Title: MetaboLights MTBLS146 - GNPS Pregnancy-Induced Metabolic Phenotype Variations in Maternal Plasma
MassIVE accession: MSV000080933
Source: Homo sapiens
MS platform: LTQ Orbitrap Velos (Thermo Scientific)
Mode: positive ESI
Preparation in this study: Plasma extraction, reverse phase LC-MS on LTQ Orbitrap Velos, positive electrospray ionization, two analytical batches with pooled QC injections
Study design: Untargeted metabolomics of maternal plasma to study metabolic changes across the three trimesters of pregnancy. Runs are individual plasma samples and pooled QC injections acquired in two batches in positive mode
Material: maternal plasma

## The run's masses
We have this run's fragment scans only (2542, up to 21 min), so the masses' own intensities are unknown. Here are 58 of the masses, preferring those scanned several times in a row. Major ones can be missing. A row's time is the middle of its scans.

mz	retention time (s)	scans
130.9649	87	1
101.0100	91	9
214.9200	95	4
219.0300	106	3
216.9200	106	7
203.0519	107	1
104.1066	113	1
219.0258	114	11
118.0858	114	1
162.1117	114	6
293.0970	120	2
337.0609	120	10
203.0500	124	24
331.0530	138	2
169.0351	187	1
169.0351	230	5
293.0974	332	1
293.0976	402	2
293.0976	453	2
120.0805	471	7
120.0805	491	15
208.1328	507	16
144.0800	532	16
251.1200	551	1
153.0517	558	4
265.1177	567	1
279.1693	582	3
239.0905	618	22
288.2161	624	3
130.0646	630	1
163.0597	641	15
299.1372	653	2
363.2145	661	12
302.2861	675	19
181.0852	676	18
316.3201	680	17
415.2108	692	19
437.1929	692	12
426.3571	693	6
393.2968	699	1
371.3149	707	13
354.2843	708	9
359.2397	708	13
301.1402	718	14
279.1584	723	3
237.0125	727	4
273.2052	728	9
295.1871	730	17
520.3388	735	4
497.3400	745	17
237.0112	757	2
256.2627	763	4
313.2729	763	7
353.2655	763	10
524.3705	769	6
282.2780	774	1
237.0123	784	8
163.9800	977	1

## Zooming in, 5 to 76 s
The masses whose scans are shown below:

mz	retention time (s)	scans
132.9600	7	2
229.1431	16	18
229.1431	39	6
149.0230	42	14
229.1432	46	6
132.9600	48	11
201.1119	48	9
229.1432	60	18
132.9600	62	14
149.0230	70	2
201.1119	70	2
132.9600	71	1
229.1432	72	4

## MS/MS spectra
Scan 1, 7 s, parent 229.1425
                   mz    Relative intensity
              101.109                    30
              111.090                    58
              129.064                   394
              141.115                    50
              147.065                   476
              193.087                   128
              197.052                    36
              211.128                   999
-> Tentative composition C12H21O4+. This scan alone may not settle the call. Some main peaks are unassigned, so the spectrum may be mixed.

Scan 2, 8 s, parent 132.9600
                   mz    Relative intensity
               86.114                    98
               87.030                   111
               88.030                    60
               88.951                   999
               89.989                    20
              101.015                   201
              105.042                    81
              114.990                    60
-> Likely inorganic or metal-containing ion. This scan alone may not settle the call. (p = 0.78)

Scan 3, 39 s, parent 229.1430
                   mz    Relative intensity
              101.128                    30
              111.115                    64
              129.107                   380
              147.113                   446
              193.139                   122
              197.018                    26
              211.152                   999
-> Tentative composition C12H21O4+. This scan alone may not settle the call. Some main peaks are unassigned, so the spectrum may be mixed.

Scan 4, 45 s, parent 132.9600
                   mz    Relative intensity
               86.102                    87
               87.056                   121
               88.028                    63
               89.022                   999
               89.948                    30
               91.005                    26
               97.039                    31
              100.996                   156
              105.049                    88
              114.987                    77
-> Likely inorganic or metal-containing ion. This scan alone may not settle the call. (p = 0.78)

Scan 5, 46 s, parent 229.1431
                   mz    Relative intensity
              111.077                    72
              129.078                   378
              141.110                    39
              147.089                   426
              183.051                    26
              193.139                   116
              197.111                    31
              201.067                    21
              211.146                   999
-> The ion is C12H21O4+. This scan alone may not settle the call. Some main peaks are unassigned, so the spectrum may be mixed.

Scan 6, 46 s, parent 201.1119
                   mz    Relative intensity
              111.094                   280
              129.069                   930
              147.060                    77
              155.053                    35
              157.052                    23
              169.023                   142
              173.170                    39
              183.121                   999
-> Tentative composition C10H17O4+. This scan alone may not settle the call. Some main peaks are unassigned, so the spectrum may be mixed.

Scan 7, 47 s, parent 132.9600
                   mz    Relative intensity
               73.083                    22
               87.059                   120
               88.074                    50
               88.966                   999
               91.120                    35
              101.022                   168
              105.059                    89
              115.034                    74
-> Likely inorganic or metal-containing ion. This scan alone may not settle the call. (p = 0.78)

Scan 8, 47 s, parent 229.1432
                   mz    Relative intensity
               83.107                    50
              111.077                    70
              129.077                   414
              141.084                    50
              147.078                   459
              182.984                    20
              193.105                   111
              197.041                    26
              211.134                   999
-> Tentative composition C12H21O4+. This scan alone may not settle the call. (p = 0.86).
Peaks: 211.134 C12H19O3+ (loss of H2O)

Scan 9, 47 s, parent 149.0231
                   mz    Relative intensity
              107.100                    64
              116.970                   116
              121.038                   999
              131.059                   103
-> Tentative composition C8H5O3+. Some main peaks are unassigned, so the spectrum may be mixed.

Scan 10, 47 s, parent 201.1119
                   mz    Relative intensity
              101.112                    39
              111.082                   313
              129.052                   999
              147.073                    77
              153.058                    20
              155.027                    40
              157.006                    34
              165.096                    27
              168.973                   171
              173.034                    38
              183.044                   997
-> Tentative composition C10H17O4+. This scan alone may not settle the call. Some main peaks are unassigned, so the spectrum may be mixed.

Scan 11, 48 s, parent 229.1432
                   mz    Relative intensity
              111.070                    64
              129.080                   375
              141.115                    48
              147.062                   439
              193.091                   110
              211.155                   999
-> The ion is C12H21O4+. This scan alone may not settle the call. Some main peaks are unassigned, so the spectrum may be mixed.

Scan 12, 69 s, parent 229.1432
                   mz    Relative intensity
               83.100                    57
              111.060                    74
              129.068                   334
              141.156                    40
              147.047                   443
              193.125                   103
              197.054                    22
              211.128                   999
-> Tentative composition C12H21O4+. This scan alone may not settle the call. Some main peaks are unassigned, so the spectrum may be mixed.

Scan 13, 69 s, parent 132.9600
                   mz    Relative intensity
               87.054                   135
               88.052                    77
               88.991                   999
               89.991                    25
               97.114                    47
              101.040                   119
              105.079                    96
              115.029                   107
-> Likely inorganic or metal-containing ion. This scan alone may not settle the call. (p = 0.78)

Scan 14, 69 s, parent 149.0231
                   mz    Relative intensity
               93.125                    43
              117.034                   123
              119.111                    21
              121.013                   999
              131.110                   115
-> Tentative composition C8H5O3+. This scan alone may not settle the call. Some main peaks are unassigned, so the spectrum may be mixed.

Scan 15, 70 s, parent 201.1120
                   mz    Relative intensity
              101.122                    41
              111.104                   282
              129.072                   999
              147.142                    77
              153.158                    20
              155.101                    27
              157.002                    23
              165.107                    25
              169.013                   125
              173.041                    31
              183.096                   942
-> Tentative composition C10H17O4+. This scan alone may not settle the call. Some main peaks are unassigned, so the spectrum may be mixed.

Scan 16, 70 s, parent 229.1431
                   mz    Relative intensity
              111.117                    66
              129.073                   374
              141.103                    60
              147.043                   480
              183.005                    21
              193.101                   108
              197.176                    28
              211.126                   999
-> Tentative composition C12H21O4+. This scan alone may not settle the call. Some main peaks are unassigned, so the spectrum may be mixed.

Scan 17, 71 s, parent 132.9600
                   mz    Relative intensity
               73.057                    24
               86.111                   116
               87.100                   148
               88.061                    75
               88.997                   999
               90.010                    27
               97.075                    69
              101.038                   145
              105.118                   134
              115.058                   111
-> Likely inorganic or metal-containing ion. This scan alone may not settle the call. (p = 0.78)

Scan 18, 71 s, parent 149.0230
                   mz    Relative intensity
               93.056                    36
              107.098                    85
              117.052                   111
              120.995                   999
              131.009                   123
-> Tentative composition C8H5O3+. This scan alone may not settle the call. Some main peaks are unassigned, so the spectrum may be mixed.

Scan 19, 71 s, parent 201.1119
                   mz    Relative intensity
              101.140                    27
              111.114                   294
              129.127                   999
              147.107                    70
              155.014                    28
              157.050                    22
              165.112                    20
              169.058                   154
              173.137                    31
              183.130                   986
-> Tentative composition C10H17O4+. This scan alone may not settle the call. Some main peaks are unassigned, so the spectrum may be mixed.

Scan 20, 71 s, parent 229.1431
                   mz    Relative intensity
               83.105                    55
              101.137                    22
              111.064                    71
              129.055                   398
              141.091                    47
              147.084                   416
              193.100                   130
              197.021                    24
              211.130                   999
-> C12H21O4+; most likely C12H20O4 as [M+H]+. No structure assigned.

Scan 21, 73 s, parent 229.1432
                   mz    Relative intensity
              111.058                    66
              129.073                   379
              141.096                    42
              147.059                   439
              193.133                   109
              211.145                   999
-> The ion is C12H21O4+. This scan alone may not settle the call. Some main peaks are unassigned, so the spectrum may be mixed.

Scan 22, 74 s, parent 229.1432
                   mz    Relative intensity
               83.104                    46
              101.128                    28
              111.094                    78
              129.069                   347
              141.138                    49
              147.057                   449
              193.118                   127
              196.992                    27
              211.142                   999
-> Tentative composition C12H21O4+. This scan alone may not settle the call. Some main peaks are unassigned, so the spectrum may be mixed.

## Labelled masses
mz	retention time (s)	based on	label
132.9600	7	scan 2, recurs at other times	probably an inorganic or metal-containing ion (perhaps background, or a peak's tail)
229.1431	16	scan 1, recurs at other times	tentatively C12H21O4+ (the spectrum may be mixed) (perhaps background, or a peak's tail)
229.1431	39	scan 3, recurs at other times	tentatively C12H21O4+ (the spectrum may be mixed) (perhaps background, or a peak's tail)
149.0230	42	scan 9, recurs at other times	tentatively C8H5O3+ (the spectrum may be mixed) (perhaps background, or a peak's tail)
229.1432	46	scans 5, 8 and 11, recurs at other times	probably C12H21O4+ (the spectrum may be mixed) (perhaps background, or a peak's tail)
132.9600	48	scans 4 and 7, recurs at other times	probably an inorganic or metal-containing ion (perhaps background, or a peak's tail)
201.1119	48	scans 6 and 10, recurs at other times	tentatively C10H17O4+ (the spectrum may be mixed) (perhaps background, or a peak's tail)
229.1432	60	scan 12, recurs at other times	tentatively C12H21O4+ (the spectrum may be mixed) (perhaps background, or a peak's tail)
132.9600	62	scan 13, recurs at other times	probably an inorganic or metal-containing ion (perhaps background, or a peak's tail)
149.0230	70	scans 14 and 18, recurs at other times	tentatively C8H5O3+ (the spectrum may be mixed) (perhaps background, or a peak's tail)
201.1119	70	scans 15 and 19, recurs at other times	tentatively C10H17O4+ (the spectrum may be mixed) (perhaps background, or a peak's tail)
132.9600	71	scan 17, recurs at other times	probably an inorganic or metal-containing ion (perhaps background, or a peak's tail)
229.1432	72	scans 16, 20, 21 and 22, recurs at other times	probably C12H20O4 [M+H]+ (perhaps background, or a peak's tail)